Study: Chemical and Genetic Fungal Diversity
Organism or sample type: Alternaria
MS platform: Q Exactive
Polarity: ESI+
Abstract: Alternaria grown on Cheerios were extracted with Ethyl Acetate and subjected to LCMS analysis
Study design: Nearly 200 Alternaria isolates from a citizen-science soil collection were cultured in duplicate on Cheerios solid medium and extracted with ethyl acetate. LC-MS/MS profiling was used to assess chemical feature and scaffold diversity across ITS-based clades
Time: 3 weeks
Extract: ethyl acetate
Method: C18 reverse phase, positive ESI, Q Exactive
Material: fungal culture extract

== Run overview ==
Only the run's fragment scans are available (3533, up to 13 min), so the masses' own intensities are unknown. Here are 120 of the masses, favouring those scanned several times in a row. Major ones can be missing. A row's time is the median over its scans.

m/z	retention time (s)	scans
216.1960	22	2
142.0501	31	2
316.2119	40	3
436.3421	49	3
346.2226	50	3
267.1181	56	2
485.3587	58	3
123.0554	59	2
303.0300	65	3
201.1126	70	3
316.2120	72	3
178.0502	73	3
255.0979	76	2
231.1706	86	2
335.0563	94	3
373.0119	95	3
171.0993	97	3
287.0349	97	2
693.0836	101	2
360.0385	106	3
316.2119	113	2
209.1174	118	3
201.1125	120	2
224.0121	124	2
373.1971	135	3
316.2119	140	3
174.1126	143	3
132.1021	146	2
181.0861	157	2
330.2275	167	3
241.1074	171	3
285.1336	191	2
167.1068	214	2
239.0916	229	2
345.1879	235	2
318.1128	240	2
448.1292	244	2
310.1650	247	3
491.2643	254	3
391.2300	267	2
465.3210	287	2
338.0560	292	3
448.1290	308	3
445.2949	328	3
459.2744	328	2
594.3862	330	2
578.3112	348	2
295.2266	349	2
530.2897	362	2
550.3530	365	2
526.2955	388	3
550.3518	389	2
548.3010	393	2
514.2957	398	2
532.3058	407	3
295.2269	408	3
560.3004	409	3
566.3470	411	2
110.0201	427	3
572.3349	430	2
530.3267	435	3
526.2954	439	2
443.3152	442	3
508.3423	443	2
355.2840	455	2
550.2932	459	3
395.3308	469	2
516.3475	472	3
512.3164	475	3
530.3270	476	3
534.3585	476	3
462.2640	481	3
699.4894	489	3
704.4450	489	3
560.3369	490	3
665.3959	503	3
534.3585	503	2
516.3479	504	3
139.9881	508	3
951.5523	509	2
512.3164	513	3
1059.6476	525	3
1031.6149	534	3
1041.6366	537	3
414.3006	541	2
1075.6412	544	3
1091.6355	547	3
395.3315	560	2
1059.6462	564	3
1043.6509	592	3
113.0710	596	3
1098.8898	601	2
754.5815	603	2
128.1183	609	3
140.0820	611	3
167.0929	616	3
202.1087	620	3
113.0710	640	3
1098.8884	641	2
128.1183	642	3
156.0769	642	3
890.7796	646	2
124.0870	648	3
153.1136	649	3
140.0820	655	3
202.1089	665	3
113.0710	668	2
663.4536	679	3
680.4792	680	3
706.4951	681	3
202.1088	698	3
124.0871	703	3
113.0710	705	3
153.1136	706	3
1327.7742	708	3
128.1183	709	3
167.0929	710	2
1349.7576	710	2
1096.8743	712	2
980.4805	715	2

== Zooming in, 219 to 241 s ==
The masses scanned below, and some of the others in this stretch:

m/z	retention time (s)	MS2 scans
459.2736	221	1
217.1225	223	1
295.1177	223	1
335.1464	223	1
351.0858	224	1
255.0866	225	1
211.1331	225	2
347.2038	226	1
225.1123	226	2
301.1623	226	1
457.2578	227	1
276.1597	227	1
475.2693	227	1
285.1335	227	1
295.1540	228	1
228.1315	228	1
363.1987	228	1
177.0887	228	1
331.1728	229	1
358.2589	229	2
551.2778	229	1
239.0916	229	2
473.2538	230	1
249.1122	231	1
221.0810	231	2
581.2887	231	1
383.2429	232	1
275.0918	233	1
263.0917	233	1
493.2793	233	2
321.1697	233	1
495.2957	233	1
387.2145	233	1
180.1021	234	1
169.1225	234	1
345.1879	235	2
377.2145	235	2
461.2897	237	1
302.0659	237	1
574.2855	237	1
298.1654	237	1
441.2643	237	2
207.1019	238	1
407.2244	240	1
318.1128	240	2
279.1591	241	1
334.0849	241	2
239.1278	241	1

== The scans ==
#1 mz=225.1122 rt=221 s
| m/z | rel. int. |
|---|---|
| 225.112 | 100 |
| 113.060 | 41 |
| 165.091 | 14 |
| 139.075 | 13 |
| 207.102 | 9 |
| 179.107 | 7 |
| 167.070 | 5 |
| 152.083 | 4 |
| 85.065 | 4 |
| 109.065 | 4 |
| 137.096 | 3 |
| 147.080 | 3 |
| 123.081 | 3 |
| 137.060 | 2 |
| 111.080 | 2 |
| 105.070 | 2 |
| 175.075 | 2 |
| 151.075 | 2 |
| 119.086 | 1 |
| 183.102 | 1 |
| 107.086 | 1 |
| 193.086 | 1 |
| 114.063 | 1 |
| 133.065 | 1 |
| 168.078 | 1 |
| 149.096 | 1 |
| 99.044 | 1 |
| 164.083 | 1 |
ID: Composition C12H17O4+; not identified further. Estimated probability 1.00.
Peak formulas, by exact mass: 85.065 C5H9O+; 105.070 C8H9+; 109.065 C7H9O+; 111.080 C7H11O+; 113.060 C6H9O2+; 123.081 C8H11O+; 137.060 C8H9O2+; 137.096 C9H13O+; 139.075 C8H11O2+; 147.080 C10H11O+; 151.075 C9H11O2+; 165.091 C10H13O2+; 167.070 C9H11O3+; 175.075 C11H11O2+; 179.107 C11H15O2+; 207.102 C12H15O3+; 225.112 C12H17O4+ precursor

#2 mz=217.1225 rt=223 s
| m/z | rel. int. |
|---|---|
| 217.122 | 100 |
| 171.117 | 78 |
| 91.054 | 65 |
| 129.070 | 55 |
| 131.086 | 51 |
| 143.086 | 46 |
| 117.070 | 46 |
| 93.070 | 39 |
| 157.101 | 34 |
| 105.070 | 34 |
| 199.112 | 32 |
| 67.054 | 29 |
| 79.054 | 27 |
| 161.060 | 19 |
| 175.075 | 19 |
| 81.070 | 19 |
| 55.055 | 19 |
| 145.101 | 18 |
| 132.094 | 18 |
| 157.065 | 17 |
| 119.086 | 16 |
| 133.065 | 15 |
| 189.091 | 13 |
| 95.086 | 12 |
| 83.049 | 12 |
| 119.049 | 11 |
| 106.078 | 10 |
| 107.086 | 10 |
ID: Composition C14H17O2+; not identified further. Estimated probability 1.00.
Peak formulas, by exact mass: 55.055 C4H7+; 67.054 C5H7+; 79.054 C6H7+; 81.070 C6H9+; 83.049 C5H7O+; 91.054 C7H7+; 93.070 C7H9+; 95.086 C7H11+; 105.070 C8H9+; 106.078 C8H10+•; 107.086 C8H11+; 117.070 C9H9+; 119.049 C8H7O+; 119.086 C9H11+; 129.070 C10H9+; 131.086 C10H11+; 132.094 C10H12+•; 133.065 C9H9O+; 143.086 C11H11+; 145.101 C11H13+; 157.065 C11H9O+; 157.101 C12H13+; 161.060 C10H9O2+; 171.117 C13H15+; 175.075 C11H11O2+; 189.091 C12H13O2+; 199.112 C14H15O+; 217.122 C14H17O2+ precursor

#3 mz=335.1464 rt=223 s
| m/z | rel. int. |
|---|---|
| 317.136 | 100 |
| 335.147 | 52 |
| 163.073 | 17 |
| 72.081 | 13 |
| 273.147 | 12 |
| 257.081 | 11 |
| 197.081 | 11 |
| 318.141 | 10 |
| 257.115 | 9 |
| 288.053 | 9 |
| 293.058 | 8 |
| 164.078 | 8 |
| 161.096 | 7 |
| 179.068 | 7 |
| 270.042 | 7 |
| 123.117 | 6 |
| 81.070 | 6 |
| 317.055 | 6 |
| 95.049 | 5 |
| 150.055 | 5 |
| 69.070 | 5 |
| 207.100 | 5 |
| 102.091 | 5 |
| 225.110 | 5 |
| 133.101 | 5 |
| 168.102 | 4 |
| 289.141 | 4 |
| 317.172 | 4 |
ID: C16H24NaO6+; most likely C16H24O6 as [M+Na]+. No structure assigned. This scan alone may not settle the call. Estimated probability 0.90.
Peak formulas, by exact mass: 69.070 C5H9+; 81.070 C6H9+; 95.049 C6H7O+; 123.117 C9H15+; 133.101 C10H13+; 161.096 C11H13O+; 163.073 C8H12NaO2+; 179.068 C8H12NaO3+; 197.081 C10H13O4+; 207.100 C10H16NaO3+; 225.110 C10H18NaO4+; 257.115 C14H18NaO3+; 273.147 C15H22NaO3+; 317.136 C16H22NaO5+; 335.147 C16H24NaO6+ precursor

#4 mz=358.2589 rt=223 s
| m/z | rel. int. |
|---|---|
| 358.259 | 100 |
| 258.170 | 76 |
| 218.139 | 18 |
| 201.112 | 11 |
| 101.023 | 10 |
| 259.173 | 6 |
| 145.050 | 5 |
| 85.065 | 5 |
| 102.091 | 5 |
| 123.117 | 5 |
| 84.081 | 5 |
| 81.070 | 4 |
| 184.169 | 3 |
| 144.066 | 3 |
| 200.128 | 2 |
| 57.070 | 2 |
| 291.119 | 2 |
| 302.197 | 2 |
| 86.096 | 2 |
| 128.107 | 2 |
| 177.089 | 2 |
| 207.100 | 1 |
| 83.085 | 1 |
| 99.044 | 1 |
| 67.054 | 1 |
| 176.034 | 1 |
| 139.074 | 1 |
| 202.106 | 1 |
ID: C19H36NO5+; most likely C19H35NO5 as [M+H]+. No structure assigned. Estimated probability 0.98.
Peak formulas, by exact mass: 81.070 C6H9+; 84.081 C5H10N+; 85.065 C5H9O+; 101.023 C4H5O3+; 102.091 C5H12NO+; 123.117 C9H15+; 145.050 C6H9O4+; 184.169 C11H22NO+; 201.112 C10H17O4+; 218.139 C10H20NO4+; 258.170 C13H24NO4+; 358.259 C19H36NO5+ precursor
Candidates for C19H35NO5 [M+H]+, with the chance of each: CCCCOC(=O)CCC(=O)OCCN1C(C)(C)CC(O)CC1(C)C (in silico) (20%); CC(C)COC(=O)CCC(=O)OCCN1C(C)(C)CC(O)CC1(C)C (in silico) (3%); not listed (77%)

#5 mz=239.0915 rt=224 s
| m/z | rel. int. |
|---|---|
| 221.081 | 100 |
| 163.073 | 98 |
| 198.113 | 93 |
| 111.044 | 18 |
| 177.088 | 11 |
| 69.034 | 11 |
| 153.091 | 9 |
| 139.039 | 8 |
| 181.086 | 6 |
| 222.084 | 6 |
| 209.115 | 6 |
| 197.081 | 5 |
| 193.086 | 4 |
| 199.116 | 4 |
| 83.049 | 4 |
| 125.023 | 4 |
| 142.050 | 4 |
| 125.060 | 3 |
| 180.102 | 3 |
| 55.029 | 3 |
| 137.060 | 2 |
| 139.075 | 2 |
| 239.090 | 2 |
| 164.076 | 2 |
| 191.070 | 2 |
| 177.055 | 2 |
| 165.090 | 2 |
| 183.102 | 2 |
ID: C12H15O5+; most likely C12H14O5 as [M+H]+. No structure assigned. Much of the strong signal is not assigned to this ion.

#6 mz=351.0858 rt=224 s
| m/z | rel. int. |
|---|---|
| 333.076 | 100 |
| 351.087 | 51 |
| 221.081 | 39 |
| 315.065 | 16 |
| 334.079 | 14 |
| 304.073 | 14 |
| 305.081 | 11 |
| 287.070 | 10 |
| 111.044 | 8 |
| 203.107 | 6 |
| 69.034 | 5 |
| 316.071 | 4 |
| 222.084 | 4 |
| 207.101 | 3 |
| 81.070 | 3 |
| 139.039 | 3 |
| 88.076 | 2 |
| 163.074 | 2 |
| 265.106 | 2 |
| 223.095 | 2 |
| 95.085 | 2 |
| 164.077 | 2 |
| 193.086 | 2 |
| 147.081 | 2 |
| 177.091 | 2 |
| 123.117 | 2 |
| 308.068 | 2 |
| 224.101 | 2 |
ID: C20H15O6+; most likely C20H14O6 as [M+H]+. No structure assigned. Estimated probability 0.83.
Peak formulas, by exact mass: 69.034 C4H5O+; 111.044 C6H7O2+; 287.070 C19H11O3+; 304.073 C19H12O4+•; 305.081 C19H13O4+; 315.065 C20H11O4+; 333.076 C20H13O5+; 351.087 C20H15O6+ precursor
Candidates for C20H14O6 [M+H]+, with the chance of each: 4,7,8,9,10-pentahydroxy-8,9-dihydro-7H-perylen-3-one, O=C1C=Cc2c3ccc(O)c4c3c(c3ccc(O)c1c23)C(O)C(O)C4O (23%); Stemphyltoxin II, O=C1CCC2(O)c3c(ccc(O)c31)-c1ccc(O)c3c1C2C1OC1C3=O (20%); Alteichin, O=C1CC(O)C2c3c(ccc(O)c31)-c1ccc(O)c3c1C2(O)C=CC3=O (16%); not listed (41%)

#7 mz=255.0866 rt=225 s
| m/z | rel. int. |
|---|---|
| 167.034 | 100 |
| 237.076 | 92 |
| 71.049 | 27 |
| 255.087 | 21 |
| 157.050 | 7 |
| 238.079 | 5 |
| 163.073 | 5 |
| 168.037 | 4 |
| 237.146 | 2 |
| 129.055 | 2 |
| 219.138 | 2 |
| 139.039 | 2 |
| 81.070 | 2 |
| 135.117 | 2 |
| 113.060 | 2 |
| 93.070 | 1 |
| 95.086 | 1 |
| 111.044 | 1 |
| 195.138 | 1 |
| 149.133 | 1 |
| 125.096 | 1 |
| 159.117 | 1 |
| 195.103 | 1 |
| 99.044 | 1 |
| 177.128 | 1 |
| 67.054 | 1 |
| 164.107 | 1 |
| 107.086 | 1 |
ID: C12H15O6+; most likely C12H14O6 as [M+H]+. No structure assigned. Estimated probability 0.84.
Peak formulas, by exact mass: 71.049 C4H7O+; 157.050 C7H9O4+; 167.034 C8H7O4+; 237.076 C12H13O5+; 255.087 C12H15O6+ precursor

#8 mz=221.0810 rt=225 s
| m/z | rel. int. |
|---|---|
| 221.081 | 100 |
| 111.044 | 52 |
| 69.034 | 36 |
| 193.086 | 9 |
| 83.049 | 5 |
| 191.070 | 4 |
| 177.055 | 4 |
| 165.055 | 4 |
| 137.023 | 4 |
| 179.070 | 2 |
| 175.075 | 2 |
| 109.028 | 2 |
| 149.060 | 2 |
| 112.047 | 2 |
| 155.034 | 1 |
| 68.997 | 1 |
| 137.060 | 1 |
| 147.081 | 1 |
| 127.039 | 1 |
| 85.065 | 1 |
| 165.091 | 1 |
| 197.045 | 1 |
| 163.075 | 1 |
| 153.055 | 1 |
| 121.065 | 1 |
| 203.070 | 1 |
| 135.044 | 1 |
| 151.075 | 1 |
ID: Composition C12H13O4+; not identified further. Estimated probability 0.99.
Peak formulas, by exact mass: 69.034 C4H5O+; 83.049 C5H7O+; 111.044 C6H7O2+; 137.023 C7H5O3+; 165.055 C9H9O3+; 177.055 C10H9O3+; 179.070 C10H11O3+; 191.070 C11H11O3+; 193.086 C11H13O3+; 221.081 C12H13O4+ precursor

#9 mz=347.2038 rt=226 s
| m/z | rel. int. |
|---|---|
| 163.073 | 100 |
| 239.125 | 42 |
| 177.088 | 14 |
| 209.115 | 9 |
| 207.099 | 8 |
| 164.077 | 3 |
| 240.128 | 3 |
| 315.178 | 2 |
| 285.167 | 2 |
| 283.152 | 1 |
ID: [M+H]+ of C13H26N6O5; best candidate, uncertain: COCNc1nc(N(COC)COC)nc(N(COC)COC)n1. Estimated probability 0.69. Class: Triazines.
Peak formulas, by exact mass: 163.073 C6H7N6+; 177.088 C7H9N6+
Candidates for C13H26N6O5 [M+H]+, with the chance of each: COCNc1nc(N(COC)COC)nc(N(COC)COC)n1 (69%); not listed (31%)

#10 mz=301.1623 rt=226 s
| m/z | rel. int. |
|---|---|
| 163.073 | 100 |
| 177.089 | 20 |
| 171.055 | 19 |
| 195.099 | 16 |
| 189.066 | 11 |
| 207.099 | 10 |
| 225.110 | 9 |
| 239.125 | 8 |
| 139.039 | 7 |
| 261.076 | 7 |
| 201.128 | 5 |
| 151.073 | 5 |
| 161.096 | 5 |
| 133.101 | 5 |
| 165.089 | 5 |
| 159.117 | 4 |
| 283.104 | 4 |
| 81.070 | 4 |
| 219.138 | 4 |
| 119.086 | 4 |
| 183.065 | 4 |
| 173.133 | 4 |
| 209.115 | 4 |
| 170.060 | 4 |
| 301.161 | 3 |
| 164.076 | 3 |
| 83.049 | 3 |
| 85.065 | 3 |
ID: C11H21N6O4+; most likely C11H20N6O4 as [M+H]+. No structure assigned. Estimated probability 0.88.
Peak formulas, by exact mass: 81.070 C6H9+; 139.039 C7H7O3+; 163.073 C6H7N6+; 165.089 C6H9N6+; 195.099 C7H11N6O+; 207.099 C8H11N6O+; 225.110 C8H13N6O2+; 239.125 C9H15N6O2+; 301.161 C11H21N6O4+ precursor
Candidates, with the chance of each: COCNc1nc(N(CO)COC)nc(N(CO)COC)n1 as [M+H-H2O]+ (18%); COCNc1nc(NC(C)=O)nc(N(COC)COC)n1 as [M+H]+ (7%); COCN(CO)c1nc(NCO)nc(N(COC)COC)n1 as [M+H-H2O]+ (6%); COCNc1nc(N(C)COC)nc(N(C=O)COC)n1 as [M+H]+ (4%); not listed (65%)

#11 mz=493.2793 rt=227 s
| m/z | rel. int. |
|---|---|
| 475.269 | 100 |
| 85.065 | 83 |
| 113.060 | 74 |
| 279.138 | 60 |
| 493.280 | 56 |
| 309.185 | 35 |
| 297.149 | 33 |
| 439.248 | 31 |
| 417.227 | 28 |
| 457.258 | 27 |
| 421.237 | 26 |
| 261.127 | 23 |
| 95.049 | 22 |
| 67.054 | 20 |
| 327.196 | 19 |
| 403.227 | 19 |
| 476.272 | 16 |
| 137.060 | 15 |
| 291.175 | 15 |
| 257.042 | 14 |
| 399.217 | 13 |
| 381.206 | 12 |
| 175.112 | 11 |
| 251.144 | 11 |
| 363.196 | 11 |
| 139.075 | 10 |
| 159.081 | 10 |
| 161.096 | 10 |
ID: C27H41O8+; most likely C27H40O8 as [M+H]+. No structure assigned. Estimated probability 0.84. Class: Steroids and steroid derivatives.
Peak formulas, by exact mass: 67.054 C5H7+; 85.065 C5H9O+; 95.049 C6H7O+; 113.060 C6H9O2+; 137.060 C8H9O2+; 139.075 C8H11O2+; 159.081 C11H11O+; 161.096 C11H13O+; 175.112 C12H15O+; 251.144 C18H19O+; 261.127 C19H17O+; 327.196 C21H27O3+; 363.196 C24H27O3+; 381.206 C24H29O4+; 399.217 C24H31O5+; 403.227 C27H31O3+; 417.227 C24H33O6+; 421.237 C27H33O4+; 439.248 C27H35O5+; 457.258 C27H37O6+; 475.269 C27H39O7+; 493.280 C27H41O8+ precursor

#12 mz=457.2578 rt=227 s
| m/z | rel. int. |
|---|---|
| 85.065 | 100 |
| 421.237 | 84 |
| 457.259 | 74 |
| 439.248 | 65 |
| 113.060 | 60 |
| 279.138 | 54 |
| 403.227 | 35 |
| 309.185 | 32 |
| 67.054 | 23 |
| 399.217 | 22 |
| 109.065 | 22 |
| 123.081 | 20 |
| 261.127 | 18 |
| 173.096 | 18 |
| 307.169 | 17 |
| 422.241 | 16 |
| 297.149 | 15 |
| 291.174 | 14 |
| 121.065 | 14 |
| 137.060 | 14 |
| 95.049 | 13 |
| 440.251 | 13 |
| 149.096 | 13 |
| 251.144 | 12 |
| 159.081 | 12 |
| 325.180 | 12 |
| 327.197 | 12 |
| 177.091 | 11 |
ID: Formula only (level 4): ion C27H37O6+; adduct uncertain.
Peak formulas, by exact mass: 67.054 C5H7+; 85.065 C5H9O+; 95.049 C6H7O+; 109.065 C7H9O+; 113.060 C6H9O2+; 121.065 C8H9O+; 123.081 C8H11O+; 137.060 C8H9O2+; 149.096 C10H13O+; 159.081 C11H11O+; 173.096 C12H13O+; 177.091 C11H13O2+; 251.144 C18H19O+; 279.138 C19H19O2+; 291.174 C21H23O+; 297.149 C19H21O3+; 307.169 C21H23O2+; 309.185 C21H25O2+; 325.180 C21H25O3+; 327.197 C21H27O3+; 399.217 C24H31O5+; 403.227 C27H31O3+; 421.237 C27H33O4+; 439.248 C27H35O5+; 457.259 C27H37O6+ precursor

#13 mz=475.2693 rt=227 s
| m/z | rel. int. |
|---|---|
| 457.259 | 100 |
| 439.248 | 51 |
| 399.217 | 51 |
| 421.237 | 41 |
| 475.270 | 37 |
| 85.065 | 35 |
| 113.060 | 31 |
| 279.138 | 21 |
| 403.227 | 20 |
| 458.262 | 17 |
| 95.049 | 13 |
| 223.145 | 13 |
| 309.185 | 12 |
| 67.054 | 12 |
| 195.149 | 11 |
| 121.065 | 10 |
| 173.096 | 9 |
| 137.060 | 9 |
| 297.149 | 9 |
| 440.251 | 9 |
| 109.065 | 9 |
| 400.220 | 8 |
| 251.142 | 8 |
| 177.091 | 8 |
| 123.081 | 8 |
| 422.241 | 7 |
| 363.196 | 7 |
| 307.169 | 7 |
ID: Composition C27H39O7+; not identified further. Estimated probability 0.99.
Peak formulas, by exact mass: 67.054 C5H7+; 85.065 C5H9O+; 95.049 C6H7O+; 109.065 C7H9O+; 113.060 C6H9O2+; 121.065 C8H9O+; 123.081 C8H11O+; 137.060 C8H9O2+; 173.096 C12H13O+; 177.091 C11H13O2+; 251.142 C18H19O+; 297.149 C19H21O3+; 309.185 C21H25O2+; 363.196 C24H27O3+; 399.217 C24H31O5+; 403.227 C27H31O3+; 421.237 C27H33O4+; 439.248 C27H35O5+; 457.259 C27H37O6+; 475.270 C27H39O7+ precursor

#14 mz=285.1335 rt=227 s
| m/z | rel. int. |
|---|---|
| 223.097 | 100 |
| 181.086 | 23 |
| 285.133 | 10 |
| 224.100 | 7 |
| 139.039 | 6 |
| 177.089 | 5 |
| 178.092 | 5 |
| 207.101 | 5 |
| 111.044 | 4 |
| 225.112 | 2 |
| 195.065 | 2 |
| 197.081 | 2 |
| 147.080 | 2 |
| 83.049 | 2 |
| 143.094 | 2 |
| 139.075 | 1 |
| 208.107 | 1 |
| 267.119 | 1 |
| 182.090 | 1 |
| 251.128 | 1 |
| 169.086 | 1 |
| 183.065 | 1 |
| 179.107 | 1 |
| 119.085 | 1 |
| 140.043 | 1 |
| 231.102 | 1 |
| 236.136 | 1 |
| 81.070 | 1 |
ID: C14H21O6+; most likely C14H20O6 as [M+H]+. No structure assigned. Estimated probability 0.85.
Peak formulas, by exact mass: 111.044 C6H7O2+; 139.039 C7H7O3+; 181.086 C10H13O3+; 207.101 C12H15O3+; 223.097 C12H15O4+; 285.133 C14H21O6+ precursor

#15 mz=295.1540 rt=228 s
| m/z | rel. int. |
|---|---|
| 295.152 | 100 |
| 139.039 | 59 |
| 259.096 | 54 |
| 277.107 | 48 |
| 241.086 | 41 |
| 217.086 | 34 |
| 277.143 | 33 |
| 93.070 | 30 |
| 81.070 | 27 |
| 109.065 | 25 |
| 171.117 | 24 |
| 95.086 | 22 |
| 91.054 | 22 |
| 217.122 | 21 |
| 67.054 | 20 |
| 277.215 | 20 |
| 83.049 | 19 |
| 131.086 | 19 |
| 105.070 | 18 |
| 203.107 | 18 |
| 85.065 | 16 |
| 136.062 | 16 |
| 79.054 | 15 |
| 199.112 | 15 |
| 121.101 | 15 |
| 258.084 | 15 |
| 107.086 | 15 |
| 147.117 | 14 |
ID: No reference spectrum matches. No confident formula. Neutral losses: H2O to 277.143. Small ions: 171.117 C13H15+, 147.117 C11H15+, 139.039 C7H7O3+, 131.086 C10H11+, 109.065 C7H9O+, 107.086 C8H11+, 105.070 C8H9+, 95.086 C7H11+, 93.070 C7H9+, 91.054 C7H7+, 85.065 C5H9O+, 83.049 C5H7O+, 81.070 C6H9+, 79.054 C6H7+, 67.054 C5H7+. Often a marker: 91.054 (benzyl or tropylium); isomers are possible.

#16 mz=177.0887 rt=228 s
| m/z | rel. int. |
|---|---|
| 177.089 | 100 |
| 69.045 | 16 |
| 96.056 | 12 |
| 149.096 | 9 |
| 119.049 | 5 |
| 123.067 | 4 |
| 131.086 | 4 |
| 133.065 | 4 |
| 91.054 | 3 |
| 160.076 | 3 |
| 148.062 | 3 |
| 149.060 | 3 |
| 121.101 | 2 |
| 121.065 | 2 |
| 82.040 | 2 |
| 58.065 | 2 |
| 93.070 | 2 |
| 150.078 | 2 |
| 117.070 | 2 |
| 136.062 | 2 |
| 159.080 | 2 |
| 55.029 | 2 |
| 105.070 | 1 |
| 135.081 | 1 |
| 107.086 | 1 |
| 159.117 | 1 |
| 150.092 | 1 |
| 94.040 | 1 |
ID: Best ion formula, uncertain: C7H9N6+.

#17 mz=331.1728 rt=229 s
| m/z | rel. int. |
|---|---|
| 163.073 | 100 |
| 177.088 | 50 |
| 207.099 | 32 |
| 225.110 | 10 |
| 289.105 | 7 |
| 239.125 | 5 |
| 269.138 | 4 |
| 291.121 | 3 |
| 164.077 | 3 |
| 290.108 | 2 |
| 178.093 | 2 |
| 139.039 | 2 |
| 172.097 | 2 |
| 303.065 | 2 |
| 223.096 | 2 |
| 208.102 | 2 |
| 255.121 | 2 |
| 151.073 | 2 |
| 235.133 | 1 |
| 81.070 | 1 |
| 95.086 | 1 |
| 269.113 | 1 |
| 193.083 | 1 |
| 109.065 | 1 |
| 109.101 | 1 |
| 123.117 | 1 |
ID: Best ion formula, uncertain: C12H23N6O5+. Estimated probability 0.78.
Peak formulas, by exact mass: 163.073 C6H7N6+; 177.088 C7H9N6+; 225.110 C8H13N6O2+; 239.125 C9H15N6O2+
Candidates, with the chance of each: COCN(COC)c1nc(NC=O)nc(N(COC)COC)n1 as [M+H]+ (8%); COCN(CO)c1nc(N(CO)COC)nc(N(CO)COC)n1 as [M+H-H2O]+ (6%); COCN(CO)c1nc(N(CO)CO)nc(N(COC)COC)n1 as [M+H-H2O]+ (3%); not listed (83%)

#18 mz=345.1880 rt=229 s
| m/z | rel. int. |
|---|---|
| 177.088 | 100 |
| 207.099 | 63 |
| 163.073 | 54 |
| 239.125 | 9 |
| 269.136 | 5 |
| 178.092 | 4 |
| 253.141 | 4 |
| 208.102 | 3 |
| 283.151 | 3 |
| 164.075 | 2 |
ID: Best ion formula, uncertain: C15H30NaO7+. This ion alone may not settle the call. Estimated probability 0.60.
Peak formulas, by exact mass: 239.125 C11H20NaO4+; 269.136 C12H22NaO5+

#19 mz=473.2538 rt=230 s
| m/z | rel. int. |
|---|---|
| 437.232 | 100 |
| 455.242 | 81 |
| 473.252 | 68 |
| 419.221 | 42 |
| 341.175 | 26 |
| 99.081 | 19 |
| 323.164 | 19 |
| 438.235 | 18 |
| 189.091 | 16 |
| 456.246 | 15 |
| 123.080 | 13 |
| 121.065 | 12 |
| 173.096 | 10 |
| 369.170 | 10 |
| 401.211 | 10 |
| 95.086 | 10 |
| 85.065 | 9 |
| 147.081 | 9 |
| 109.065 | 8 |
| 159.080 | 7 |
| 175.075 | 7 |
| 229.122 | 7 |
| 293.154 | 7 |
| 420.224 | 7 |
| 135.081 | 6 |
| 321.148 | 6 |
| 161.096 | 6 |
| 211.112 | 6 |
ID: Composition C27H37O7+; not identified further. Estimated probability 0.95.
Peak formulas, by exact mass: 85.065 C5H9O+; 95.086 C7H11+; 99.081 C6H11O+; 109.065 C7H9O+; 121.065 C8H9O+; 123.080 C8H11O+; 135.081 C9H11O+; 147.081 C10H11O+; 159.080 C11H11O+; 161.096 C11H13O+; 173.096 C12H13O+; 175.075 C11H11O2+; 189.091 C12H13O2+; 211.112 C15H15O+; 229.122 C15H17O2+; 293.154 C20H21O2+; 323.164 C21H23O3+; 341.175 C21H25O4+; 369.170 C22H25O5+; 401.211 C27H29O3+; 419.221 C27H31O4+; 437.232 C27H33O5+; 455.242 C27H35O6+; 473.252 C27H37O7+ precursor

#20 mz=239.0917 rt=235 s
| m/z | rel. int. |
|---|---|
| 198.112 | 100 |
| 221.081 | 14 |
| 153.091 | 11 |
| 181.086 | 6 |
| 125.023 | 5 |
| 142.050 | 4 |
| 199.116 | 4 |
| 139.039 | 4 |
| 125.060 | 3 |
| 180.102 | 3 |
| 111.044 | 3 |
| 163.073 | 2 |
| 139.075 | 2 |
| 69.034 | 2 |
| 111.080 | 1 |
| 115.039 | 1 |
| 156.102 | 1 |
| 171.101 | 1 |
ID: C12H15O5+; most likely C12H14O5 as [M+H]+. No structure assigned. Much of the strong signal is not assigned to this ion.

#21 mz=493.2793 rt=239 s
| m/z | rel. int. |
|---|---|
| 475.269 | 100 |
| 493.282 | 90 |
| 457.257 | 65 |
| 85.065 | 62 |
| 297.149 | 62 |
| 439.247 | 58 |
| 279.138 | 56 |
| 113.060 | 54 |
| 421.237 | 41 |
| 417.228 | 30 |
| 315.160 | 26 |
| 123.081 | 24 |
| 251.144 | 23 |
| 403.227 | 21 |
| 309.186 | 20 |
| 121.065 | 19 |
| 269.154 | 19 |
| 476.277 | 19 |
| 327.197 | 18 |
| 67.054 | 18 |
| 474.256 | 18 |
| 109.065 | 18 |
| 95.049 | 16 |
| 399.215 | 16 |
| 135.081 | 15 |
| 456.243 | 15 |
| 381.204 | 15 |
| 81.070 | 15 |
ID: C27H41O8+; most likely C27H40O8 as [M+H]+. No structure assigned. Estimated probability 0.86. Class: Steroids and steroid derivatives.
Peak formulas, by exact mass: 67.054 C5H7+; 81.070 C6H9+; 85.065 C5H9O+; 95.049 C6H7O+; 109.065 C7H9O+; 113.060 C6H9O2+; 121.065 C8H9O+; 123.081 C8H11O+; 135.081 C9H11O+; 251.144 C18H19O+; 269.154 C18H21O2+; 315.160 C19H23O4+; 327.197 C21H27O3+; 403.227 C27H31O3+; 417.228 C24H33O6+; 421.237 C27H33O4+; 439.247 C27H35O5+; 457.257 C27H37O6+; 475.269 C27H39O7+; 476.277 C27H40O7+•; 493.282 C27H41O8+ precursor

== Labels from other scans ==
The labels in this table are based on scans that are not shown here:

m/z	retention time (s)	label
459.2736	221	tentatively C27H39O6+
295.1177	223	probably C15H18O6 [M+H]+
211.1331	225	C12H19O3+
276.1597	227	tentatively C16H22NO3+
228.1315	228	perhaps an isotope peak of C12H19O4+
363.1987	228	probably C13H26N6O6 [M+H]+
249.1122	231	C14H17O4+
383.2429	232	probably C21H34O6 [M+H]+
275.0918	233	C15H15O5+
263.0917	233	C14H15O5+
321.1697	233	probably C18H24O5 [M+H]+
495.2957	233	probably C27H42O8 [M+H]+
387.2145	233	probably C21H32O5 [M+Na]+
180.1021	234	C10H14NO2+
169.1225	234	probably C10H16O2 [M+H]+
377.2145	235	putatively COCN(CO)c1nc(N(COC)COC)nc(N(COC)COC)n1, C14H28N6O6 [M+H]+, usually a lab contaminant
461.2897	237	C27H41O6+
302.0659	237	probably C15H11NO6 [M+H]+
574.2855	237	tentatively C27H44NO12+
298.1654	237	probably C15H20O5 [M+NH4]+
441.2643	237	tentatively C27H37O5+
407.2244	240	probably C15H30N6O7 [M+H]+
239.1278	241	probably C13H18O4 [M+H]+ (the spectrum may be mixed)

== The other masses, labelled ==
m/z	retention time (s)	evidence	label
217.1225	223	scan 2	C14H17O2+
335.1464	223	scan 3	probably C16H24O6 [M+Na]+
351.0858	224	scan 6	probably C20H14O6 [M+H]+
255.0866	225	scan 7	probably C12H14O6 [M+H]+
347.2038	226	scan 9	tentatively COCNc1nc(N(COC)COC)nc(N(COC)COC)n1, C13H26N6O5 [M+H]+, usually a lab contaminant
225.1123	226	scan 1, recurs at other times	C12H17O4+ (perhaps background, or a peak's tail)
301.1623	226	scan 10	probably C11H20N6O4 [M+H]+
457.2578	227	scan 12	C27H37O6+
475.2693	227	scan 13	C27H39O7+
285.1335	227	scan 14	probably C14H20O6 [M+H]+
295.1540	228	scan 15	not assigned
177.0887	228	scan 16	tentatively C7H9N6+
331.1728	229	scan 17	tentatively C12H23N6O5+
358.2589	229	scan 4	probably C19H35NO5 [M+H]+
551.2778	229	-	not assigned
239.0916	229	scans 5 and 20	probably C12H14O5 [M+H]+ (the spectrum may be mixed)
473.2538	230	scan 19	C27H37O7+
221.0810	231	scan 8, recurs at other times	C12H13O4+ (perhaps background, or a peak's tail)
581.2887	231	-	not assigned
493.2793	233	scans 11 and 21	probably C27H40O8 [M+H]+
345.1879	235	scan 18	tentatively C15H30NaO7+
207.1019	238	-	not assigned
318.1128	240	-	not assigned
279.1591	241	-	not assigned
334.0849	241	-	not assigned